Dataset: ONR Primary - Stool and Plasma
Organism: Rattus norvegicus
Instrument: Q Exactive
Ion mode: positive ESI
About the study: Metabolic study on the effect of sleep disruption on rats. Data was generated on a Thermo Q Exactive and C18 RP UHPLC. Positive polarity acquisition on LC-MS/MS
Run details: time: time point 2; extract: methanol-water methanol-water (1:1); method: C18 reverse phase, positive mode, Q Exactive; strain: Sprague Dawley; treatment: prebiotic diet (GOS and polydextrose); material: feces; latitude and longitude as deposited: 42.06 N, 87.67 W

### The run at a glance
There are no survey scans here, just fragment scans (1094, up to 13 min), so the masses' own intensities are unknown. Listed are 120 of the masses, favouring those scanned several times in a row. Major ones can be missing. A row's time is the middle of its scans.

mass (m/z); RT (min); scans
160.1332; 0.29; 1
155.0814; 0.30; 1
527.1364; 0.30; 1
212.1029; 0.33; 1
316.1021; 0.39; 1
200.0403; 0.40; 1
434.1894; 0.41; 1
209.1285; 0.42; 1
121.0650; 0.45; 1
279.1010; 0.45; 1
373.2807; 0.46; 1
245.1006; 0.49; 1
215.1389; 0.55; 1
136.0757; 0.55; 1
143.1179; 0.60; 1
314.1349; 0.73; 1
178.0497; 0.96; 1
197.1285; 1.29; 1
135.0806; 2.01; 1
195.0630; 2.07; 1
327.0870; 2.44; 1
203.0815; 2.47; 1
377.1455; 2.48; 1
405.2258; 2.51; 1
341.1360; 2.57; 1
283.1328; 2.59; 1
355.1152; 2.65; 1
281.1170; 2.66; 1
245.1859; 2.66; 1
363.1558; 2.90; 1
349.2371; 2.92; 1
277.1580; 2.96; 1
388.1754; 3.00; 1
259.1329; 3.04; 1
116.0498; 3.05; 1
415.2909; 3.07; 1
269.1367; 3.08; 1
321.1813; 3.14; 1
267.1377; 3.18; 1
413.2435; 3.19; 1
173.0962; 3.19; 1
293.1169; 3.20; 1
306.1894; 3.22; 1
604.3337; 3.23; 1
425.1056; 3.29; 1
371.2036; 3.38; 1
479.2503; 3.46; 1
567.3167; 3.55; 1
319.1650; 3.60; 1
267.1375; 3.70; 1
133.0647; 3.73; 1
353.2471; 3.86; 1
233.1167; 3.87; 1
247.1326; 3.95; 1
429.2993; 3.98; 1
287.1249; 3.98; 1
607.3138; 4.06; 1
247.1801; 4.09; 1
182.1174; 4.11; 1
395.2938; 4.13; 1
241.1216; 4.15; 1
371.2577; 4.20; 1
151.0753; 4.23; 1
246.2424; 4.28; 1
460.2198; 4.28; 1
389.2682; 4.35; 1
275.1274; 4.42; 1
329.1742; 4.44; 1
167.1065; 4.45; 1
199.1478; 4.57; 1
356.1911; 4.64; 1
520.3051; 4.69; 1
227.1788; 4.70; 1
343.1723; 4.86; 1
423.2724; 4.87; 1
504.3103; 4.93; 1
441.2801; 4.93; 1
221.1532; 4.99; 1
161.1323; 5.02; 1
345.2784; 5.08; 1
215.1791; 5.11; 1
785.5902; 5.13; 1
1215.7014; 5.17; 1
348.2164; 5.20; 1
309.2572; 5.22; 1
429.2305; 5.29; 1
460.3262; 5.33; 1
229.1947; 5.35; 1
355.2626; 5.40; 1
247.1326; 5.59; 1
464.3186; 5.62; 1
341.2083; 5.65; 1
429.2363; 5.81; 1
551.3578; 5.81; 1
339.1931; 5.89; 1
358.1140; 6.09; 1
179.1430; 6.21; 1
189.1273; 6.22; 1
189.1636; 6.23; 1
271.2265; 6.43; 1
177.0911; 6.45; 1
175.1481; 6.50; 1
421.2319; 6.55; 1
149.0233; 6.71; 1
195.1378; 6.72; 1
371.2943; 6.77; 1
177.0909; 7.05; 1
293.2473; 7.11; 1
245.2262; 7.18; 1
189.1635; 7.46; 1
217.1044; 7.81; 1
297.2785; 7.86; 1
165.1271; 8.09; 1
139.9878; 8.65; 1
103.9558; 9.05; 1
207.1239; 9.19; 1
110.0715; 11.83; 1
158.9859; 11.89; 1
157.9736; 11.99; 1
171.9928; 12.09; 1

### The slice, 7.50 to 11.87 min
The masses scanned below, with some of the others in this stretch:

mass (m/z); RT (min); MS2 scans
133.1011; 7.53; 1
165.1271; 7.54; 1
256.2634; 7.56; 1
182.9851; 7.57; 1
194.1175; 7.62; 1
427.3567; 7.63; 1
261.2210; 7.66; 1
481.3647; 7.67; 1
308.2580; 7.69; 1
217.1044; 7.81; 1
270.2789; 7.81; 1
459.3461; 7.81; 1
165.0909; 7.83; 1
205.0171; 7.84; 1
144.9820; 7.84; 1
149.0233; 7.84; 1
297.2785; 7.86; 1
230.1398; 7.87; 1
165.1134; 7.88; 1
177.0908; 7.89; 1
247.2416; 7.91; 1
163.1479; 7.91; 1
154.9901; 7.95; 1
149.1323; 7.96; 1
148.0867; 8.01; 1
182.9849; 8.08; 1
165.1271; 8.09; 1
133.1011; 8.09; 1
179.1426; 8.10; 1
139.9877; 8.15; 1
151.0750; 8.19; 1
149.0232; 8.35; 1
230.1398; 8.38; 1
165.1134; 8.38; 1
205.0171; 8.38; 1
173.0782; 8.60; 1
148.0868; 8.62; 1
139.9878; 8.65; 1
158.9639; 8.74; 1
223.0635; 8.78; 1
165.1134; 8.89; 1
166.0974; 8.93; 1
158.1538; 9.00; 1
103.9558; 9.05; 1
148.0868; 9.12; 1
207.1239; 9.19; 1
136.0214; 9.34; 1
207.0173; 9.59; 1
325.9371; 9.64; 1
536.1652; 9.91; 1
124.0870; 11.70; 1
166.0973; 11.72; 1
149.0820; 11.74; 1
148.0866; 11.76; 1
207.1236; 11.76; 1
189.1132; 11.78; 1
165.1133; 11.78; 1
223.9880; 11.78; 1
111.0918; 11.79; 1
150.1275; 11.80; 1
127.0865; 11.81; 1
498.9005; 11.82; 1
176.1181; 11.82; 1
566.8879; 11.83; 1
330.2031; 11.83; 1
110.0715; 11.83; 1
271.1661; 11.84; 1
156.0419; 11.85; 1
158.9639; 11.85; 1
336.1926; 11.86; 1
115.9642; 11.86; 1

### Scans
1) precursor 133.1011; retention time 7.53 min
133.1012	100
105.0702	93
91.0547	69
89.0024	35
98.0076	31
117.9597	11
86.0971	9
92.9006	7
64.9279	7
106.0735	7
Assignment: Likely formula C10H14O ([M+H-H2O]+, ion C10H13+). A better scan would help confirm this. Confidence 0.89.
Candidates for C10H14O [M+H-H2O]+, with the chance of each: 4-tert-Butylphenol, CC(C)(C)c1ccc(O)cc1, p=0.12; p-Cymen-8-ol, Cc1ccc(C(C)(C)O)cc1, p=0.04; Cuminyl alcohol, CC(C)c1ccc(CO)cc1, p=0.03; other, p=0.81
Assigned peaks: m/z 91.0547 C7H7+ loss of C3H6; m/z 105.0702 C8H9+ loss of C2H4; m/z 133.1012 C10H13+ (precursor)

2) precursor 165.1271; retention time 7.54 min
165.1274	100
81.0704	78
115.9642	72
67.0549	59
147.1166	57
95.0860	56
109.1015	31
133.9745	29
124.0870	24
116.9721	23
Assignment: Ion formula C11H17O+; adduct and structure open. Confidence 1.00.
Assigned peaks: m/z 67.0549 C5H7+ loss of C6H10O; m/z 81.0704 C6H9+ loss of C5H8O; m/z 95.0860 C7H11+ loss of C4H6O; m/z 109.1015 C8H13+ loss of C3H4O; m/z 147.1166 C11H15+ loss of H2O; m/z 165.1274 C11H17O+ (precursor)

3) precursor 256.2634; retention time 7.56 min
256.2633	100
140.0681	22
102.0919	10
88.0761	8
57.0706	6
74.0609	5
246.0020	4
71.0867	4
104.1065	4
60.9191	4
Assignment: Ion formula C16H34NO+; adduct and structure open. A better scan would help confirm this.

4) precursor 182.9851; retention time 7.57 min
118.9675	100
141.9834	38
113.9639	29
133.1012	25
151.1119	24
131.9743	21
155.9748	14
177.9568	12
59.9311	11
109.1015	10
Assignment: Likely inorganic or metal-containing ion. Confidence 0.80.

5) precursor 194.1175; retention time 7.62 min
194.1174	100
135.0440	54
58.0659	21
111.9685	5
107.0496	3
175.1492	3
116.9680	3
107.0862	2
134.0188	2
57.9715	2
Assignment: [M]+ of C11H16NO2; best candidate, uncertain: (4-carboxyphenyl)methyl-trimethylazanium, C[N+](C)(C)Cc1ccc(C(=O)O)cc1. Confidence 0.57.
Candidates for C11H16NO2 [M]+, with the chance of each: (4-carboxyphenyl)methyl-trimethylazanium, C[N+](C)(C)Cc1ccc(C(=O)O)cc1, p=0.57; (3-carboxyphenyl)methyl-trimethylazanium, C[N+](C)(C)Cc1cccc(C(=O)O)c1, p=0.06; other, p=0.37
Assigned peaks: m/z 58.0659 C3H8N+; m/z 107.0496 C7H7O+ loss of C4H9NO; m/z 107.0862 C8H11+ loss of C3H5NO2; m/z 135.0440 C8H7O2+ loss of C3H9N; m/z 194.1174 C11H16NO2+ (precursor)

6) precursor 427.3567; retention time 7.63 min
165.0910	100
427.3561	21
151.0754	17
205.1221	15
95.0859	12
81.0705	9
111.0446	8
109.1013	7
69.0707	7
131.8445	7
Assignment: Likely formula C29H46O2 ([M+H]+, ion C29H47O2+). Confidence 0.74.
Assigned peaks: m/z 69.0707 C5H9+; m/z 81.0705 C6H9+; m/z 95.0859 C7H11+; m/z 109.1013 C8H13+; m/z 111.0446 C6H7O2+; m/z 151.0754 C9H11O2+; m/z 165.0910 C10H13O2+; m/z 205.1221 C13H17O2+; m/z 427.3561 C29H47O2+ (precursor)

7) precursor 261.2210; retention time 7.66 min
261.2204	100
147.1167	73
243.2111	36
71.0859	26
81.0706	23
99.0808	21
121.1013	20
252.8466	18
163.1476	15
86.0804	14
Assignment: Ion formula C18H29O+; adduct and structure open. Confidence 0.99.
Assigned peaks: m/z 71.0859 C5H11+; m/z 81.0706 C6H9+; m/z 99.0808 C6H11O+; m/z 121.1013 C9H13+; m/z 147.1167 C11H15+; m/z 163.1476 C12H19+ loss of C6H10O; m/z 243.2111 C18H27+ loss of H2O; m/z 261.2204 C18H29O+ (precursor)

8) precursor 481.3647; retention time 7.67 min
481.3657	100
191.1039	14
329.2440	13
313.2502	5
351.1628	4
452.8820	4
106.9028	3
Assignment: Best ion formula, uncertain: C30H50NaO3+. Confidence 0.71.
Assigned peaks: m/z 191.1039 C10H16NaO2+; m/z 313.2502 C20H34NaO+; m/z 329.2440 C20H34NaO2+; m/z 481.3657 C30H50NaO3+ (precursor)

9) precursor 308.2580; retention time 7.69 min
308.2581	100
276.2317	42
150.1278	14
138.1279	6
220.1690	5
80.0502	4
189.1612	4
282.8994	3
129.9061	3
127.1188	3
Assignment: Likely formula C19H33NO2 ([M+H]+, ion C19H34NO2+). Confidence 0.95.
Candidates for C19H33NO2 [M+H]+, with the chance of each: methyl 9-(5-pentyl-1H-pyrrol-2-yl)nonanoate, CCCCCc1ccc(CCCCCCCCC(=O)OC)[nH]1, p=0.35; CCCCCc1cc(CCCCCCCCC(=O)OC)c[nH]1 (in silico), p=0.03; other, p=0.62
Assigned peaks: m/z 80.0502 C5H6N+; m/z 138.1279 C9H16N+; m/z 150.1278 C10H16N+; m/z 220.1690 C14H22NO+ loss of C5H12O; m/z 276.2317 C18H30NO+ loss of CH4O; m/z 308.2581 C19H34NO2+ (precursor)

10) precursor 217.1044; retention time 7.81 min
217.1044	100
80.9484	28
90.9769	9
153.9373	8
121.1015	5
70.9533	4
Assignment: Likely inorganic or metal-containing ion. A better scan would help confirm this. Confidence 0.78.

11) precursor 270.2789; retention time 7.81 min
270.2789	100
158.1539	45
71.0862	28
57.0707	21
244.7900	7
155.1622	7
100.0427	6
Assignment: Likely formula C17H35NO ([M+H]+, ion C17H36NO+). Confidence 0.96.
Candidates for C17H35NO [M+H]+, with the chance of each: N,N-bis(2-ethylhexyl)formamide, CCCCC(CC)CN(C=O)CC(CC)CCCC, p=0.28; N,N-dioctylformamide, CCCCCCCCN(C=O)CCCCCCCC, p=0.06; N-octylnonanamide, CCCCCCCCNC(=O)CCCCCCCC, p=0.04; other, p=0.62
Assigned peaks: m/z 57.0707 C4H9+; m/z 71.0862 C5H11+; m/z 158.1539 C9H20NO+; m/z 270.2789 C17H36NO+ (precursor)

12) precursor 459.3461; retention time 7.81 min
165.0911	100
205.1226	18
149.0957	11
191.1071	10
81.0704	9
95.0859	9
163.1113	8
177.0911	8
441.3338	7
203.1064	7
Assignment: Ion formula C29H47O4+; adduct and structure open. Confidence 1.00. Class: Prenol lipids.
Assigned peaks: m/z 81.0704 C6H9+; m/z 95.0859 C7H11+; m/z 149.0957 C10H13O+; m/z 163.1113 C11H15O+; m/z 165.0911 C10H13O2+; m/z 177.0911 C11H13O2+; m/z 191.1071 C12H15O2+; m/z 203.1064 C13H15O2+; m/z 205.1226 C13H17O2+

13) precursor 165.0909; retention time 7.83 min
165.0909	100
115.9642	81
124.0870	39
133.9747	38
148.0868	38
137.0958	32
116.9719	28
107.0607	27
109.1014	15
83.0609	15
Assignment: Best ion formula, uncertain: C10H13O2+.

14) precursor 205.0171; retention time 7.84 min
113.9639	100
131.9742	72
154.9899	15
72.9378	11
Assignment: Likely inorganic or metal-containing ion. Confidence 0.80.

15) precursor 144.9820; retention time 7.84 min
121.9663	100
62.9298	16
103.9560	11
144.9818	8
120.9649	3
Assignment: Likely inorganic or metal-containing ion. Confidence 0.80.

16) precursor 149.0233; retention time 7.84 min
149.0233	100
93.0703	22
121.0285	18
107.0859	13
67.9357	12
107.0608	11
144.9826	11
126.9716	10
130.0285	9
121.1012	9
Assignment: Best ion formula, uncertain: C8H5O3+.

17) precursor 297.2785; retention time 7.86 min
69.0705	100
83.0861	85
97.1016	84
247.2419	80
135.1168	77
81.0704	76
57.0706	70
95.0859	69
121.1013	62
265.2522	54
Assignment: Tentatively the lipid FA 18:1 methyl ester (C19H36O2, [M+H]+). Confidence 0.65.
Assigned peaks: m/z 57.0706 C4H9+; m/z 69.0705 C5H9+; m/z 81.0704 C6H9+; m/z 83.0861 C6H11+; m/z 95.0859 C7H11+; m/z 97.1016 C7H13+; m/z 121.1013 C9H13+; m/z 135.1168 C10H15+; m/z 247.2419 C18H31+; m/z 265.2522 C18H33O+ loss of CH4O

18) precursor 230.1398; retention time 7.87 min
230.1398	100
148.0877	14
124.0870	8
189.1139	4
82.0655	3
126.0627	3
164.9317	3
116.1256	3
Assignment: Ion formula C12H16N5+; adduct and structure open. Confidence 0.99. Class: Diazines.
Assigned peaks: m/z 82.0655 C5H8N+; m/z 124.0870 C6H10N3+; m/z 148.0877 C8H10N3+ loss of C4H6N2; m/z 189.1139 C10H13N4+ loss of C2H3N; m/z 230.1398 C12H16N5+ (precursor)

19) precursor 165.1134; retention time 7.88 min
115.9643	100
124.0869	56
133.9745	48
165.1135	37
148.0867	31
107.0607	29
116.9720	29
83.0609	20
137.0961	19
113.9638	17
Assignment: Best ion formula, uncertain: C8H13N4+.

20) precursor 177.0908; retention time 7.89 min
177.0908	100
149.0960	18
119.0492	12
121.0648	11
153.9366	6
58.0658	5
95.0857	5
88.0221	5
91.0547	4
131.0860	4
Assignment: Ion formula C11H13O2+; adduct and structure open. Confidence 1.00.
Assigned peaks: m/z 91.0547 C7H7+ loss of C4H6O2; m/z 95.0857 C7H11+ loss of C4H2O2; m/z 119.0492 C8H7O+ loss of C3H6O; m/z 121.0648 C8H9O+ loss of C3H4O; m/z 131.0860 C10H11+ loss of CH2O2; m/z 149.0960 C10H13O+ loss of CO; m/z 177.0908 C11H13O2+ (precursor)

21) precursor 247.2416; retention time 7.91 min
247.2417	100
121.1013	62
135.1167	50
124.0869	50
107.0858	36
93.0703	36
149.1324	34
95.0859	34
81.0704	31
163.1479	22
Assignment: Ion formula C18H31+; adduct and structure open. Confidence 1.00.
Assigned peaks: m/z 81.0704 C6H9+; m/z 93.0703 C7H9+; m/z 95.0859 C7H11+; m/z 107.0858 C8H11+; m/z 121.1013 C9H13+; m/z 135.1167 C10H15+; m/z 149.1324 C11H17+ loss of C7H14; m/z 163.1479 C12H19+ loss of C6H12; m/z 247.2417 C18H31+ (precursor)

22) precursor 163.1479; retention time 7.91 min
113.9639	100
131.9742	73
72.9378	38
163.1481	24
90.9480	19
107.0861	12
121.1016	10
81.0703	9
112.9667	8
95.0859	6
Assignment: Ion formula C12H19+; adduct and structure open. A better scan would help confirm this. Much of the strong signal is not assigned to this ion.

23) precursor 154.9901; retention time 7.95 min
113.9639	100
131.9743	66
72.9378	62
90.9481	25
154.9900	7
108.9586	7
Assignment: Likely inorganic or metal-containing ion. Confidence 0.80.

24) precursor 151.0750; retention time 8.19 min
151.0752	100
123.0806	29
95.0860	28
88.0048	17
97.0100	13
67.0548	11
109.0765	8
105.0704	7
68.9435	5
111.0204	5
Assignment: Ion formula C9H11O2+; adduct and structure open. Confidence 0.99.
Assigned peaks: m/z 67.0548 C5H7+ loss of C4H4O2; m/z 95.0860 C7H11+ loss of C2O2; m/z 105.0704 C8H9+ loss of CH2O2; m/z 123.0806 C8H11O+ loss of CO; m/z 151.0752 C9H11O2+ (precursor)

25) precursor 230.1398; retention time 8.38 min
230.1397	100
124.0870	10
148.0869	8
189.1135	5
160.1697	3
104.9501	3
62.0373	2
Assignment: Ion formula C12H16N5+; adduct and structure open. Confidence 1.00.
Assigned peaks: m/z 124.0870 C6H10N3+; m/z 148.0869 C8H10N3+ loss of C4H6N2; m/z 189.1135 C10H13N4+ loss of C2H3N; m/z 230.1397 C12H16N5+ (precursor)

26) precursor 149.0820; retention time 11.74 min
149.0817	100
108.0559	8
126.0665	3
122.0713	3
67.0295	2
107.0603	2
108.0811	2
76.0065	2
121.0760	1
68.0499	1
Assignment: Ion formula C7H9N4+; adduct and structure open. Confidence 1.00.
Assigned peaks: m/z 67.0295 C3H3N2+ loss of C4H6N2; m/z 68.0499 C4H6N+ loss of C3H3N3; m/z 76.0065 C4N2+•; m/z 107.0603 C6H7N2+ loss of CH2N2; m/z 108.0559 C5H6N3+ loss of C2H3N; m/z 122.0713 C6H8N3+ loss of HCN; m/z 149.0817 C7H9N4+ (precursor)

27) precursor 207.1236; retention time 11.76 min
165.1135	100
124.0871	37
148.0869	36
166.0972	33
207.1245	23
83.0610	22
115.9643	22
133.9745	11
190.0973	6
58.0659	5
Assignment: Ion formula C10H15N4O+; adduct and structure open. Confidence 1.00.
Assigned peaks: m/z 58.0659 C3H8N+; m/z 83.0610 C4H7N2+; m/z 124.0871 C6H10N3+ loss of C4H5NO; m/z 148.0869 C8H10N3+ loss of C2H5NO; m/z 165.1135 C8H13N4+ loss of C2H2O; m/z 166.0972 C8H12N3O+ loss of C2H3N; m/z 190.0973 C10H12N3O+ loss of NH3; m/z 207.1245 C10H15N4O+ (precursor)

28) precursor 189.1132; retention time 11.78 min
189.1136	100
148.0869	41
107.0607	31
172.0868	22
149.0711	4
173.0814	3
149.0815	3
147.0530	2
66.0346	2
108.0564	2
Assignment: Ion formula C10H13N4+; adduct and structure open. Confidence 0.99.
Assigned peaks: m/z 66.0346 C4H4N+; m/z 107.0607 C6H7N2+ loss of C4H6N2; m/z 108.0564 C5H6N3+ loss of C5H7N; m/z 148.0869 C8H10N3+ loss of C2H3N; m/z 149.0815 C7H9N4+ loss of C3H4; m/z 172.0868 C10H10N3+ loss of NH3; m/z 173.0814 C9H9N4+ loss of CH4; m/z 189.1136 C10H13N4+ (precursor)

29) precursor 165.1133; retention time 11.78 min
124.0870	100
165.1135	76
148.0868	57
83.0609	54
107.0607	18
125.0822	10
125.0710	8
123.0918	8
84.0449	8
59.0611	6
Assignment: Ion formula C8H13N4+; adduct and structure open. Confidence 1.00.
Assigned peaks: m/z 59.0611 C2H7N2+; m/z 83.0609 C4H7N2+ loss of C4H6N2; m/z 107.0607 C6H7N2+ loss of C2H6N2; m/z 123.0918 C7H11N2+ loss of CH2N2; m/z 124.0870 C6H10N3+ loss of C2H3N; m/z 125.0822 C5H9N4+ loss of C3H4; m/z 148.0868 C8H10N3+ loss of NH3; m/z 165.1135 C8H13N4+ (precursor)

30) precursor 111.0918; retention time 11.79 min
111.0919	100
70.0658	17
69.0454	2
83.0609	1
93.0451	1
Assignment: Ion formula C6H11N2+; adduct and structure open. Confidence 1.00.
Assigned peaks: m/z 69.0454 C3H5N2+ loss of C3H6; m/z 70.0658 C4H8N+ loss of C2H3N; m/z 83.0609 C4H7N2+ loss of C2H4; m/z 111.0919 C6H11N2+ (precursor)

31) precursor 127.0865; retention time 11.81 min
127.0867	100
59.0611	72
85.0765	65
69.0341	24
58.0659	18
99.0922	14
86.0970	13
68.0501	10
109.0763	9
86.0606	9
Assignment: Ion formula C6H11N2O+; adduct and structure open. Confidence 1.00.
Assigned peaks: m/z 58.0659 C3H8N+ loss of C3H3NO; m/z 59.0611 C2H7N2+ loss of C4H4O; m/z 68.0501 C4H6N+ loss of C2H5NO; m/z 69.0341 C4H5O+ loss of C2H6N2; m/z 85.0765 C4H9N2+ loss of C2H2O; m/z 86.0606 C4H8NO+ loss of C2H3N; m/z 99.0922 C5H11N2+ loss of CO; m/z 109.0763 C6H9N2+ loss of H2O; m/z 127.0867 C6H11N2O+ (precursor)

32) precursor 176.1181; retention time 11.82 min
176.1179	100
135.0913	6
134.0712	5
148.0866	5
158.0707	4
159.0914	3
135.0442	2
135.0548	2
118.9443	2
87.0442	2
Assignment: Ion formula C10H14N3+; adduct and structure open. Confidence 0.95.
Assigned peaks: m/z 134.0712 C7H8N3+ loss of C3H6; m/z 135.0913 C8H11N2+ loss of C2H3N; m/z 148.0866 C8H10N3+ loss of C2H4; m/z 159.0914 C10H11N2+ loss of NH3; m/z 176.1179 C10H14N3+ (precursor)

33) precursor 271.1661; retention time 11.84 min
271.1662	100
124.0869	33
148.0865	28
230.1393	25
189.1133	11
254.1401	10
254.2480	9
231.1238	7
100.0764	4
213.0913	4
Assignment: Ion formula C14H19N6+; adduct and structure open. Another ion of the same compound would help confirm this. Confidence 0.96.
Assigned peaks: m/z 124.0869 C6H10N3+; m/z 148.0865 C8H10N3+; m/z 189.1133 C10H13N4+ loss of C4H6N2; m/z 230.1393 C12H16N5+ loss of C2H3N; m/z 254.1401 C14H16N5+ loss of NH3; m/z 271.1662 C14H19N6+ (precursor)

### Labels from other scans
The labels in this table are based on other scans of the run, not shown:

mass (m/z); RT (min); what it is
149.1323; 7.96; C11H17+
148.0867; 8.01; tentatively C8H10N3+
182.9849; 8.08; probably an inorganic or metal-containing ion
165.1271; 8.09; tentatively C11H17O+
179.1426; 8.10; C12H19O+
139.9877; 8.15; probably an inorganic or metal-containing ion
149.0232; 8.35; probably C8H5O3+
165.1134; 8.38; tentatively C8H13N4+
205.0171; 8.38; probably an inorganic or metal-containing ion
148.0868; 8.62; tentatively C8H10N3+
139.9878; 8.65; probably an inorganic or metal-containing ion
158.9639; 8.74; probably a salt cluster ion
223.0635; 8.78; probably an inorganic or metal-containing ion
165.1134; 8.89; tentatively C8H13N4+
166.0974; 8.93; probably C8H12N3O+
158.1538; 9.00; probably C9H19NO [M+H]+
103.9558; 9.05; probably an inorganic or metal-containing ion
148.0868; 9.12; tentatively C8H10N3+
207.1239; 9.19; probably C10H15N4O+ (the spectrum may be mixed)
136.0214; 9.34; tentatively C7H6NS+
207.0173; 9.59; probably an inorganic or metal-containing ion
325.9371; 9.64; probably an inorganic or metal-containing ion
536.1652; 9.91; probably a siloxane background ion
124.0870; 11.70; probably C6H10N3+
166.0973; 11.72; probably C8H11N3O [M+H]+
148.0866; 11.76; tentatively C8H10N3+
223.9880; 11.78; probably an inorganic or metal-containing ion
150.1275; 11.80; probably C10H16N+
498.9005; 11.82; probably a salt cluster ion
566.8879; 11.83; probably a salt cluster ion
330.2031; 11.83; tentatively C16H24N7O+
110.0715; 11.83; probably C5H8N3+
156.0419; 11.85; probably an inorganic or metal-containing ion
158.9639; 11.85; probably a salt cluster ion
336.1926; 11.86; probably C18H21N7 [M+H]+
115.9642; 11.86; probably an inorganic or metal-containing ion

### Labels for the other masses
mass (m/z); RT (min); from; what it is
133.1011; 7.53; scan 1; probably C10H14O [M+H-H2O]+
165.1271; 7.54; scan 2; C11H17O+
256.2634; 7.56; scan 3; probably C16H34NO+
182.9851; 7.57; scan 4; probably an inorganic or metal-containing ion
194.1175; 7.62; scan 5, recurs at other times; tentatively (4-carboxyphenyl)methyl-trimethylazanium, C11H16NO2 [M]+, usually a lab contaminant (perhaps background, or a peak's tail)
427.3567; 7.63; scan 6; probably C29H46O2 [M+H]+
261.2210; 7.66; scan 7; C18H29O+
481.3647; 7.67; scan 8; tentatively C30H50NaO3+
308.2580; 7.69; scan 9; probably C19H33NO2 [M+H]+
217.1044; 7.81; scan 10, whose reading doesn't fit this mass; no label
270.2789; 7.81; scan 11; probably C17H35NO [M+H]+
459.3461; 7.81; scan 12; C29H47O4+
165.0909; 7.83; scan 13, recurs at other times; tentatively C10H13O2+ (perhaps background, or a peak's tail)
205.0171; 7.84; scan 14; probably an inorganic or metal-containing ion
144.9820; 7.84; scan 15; probably an inorganic or metal-containing ion
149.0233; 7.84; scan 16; tentatively C8H5O3+
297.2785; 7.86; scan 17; tentatively FA 18:1 methyl ester, C19H36O2 [M+H]+
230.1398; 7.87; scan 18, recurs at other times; C12H16N5+ (perhaps background, or a peak's tail)
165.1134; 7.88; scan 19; tentatively C8H13N4+
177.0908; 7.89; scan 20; C11H13O2+
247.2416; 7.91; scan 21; C18H31+
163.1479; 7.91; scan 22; probably C12H19+ (the spectrum may be mixed)
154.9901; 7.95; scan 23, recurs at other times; probably an inorganic or metal-containing ion (perhaps background, or a peak's tail)
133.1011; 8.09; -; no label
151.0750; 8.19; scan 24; C9H11O2+
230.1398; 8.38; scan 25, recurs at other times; C12H16N5+ (perhaps background, or a peak's tail)
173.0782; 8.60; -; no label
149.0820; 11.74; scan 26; C7H9N4+
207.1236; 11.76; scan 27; C10H15N4O+
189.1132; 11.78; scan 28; C10H13N4+
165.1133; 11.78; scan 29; C8H13N4+
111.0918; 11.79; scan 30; C6H11N2+
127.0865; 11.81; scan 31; C6H11N2O+
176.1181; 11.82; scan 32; C10H14N3+
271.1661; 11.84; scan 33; probably C14H19N6+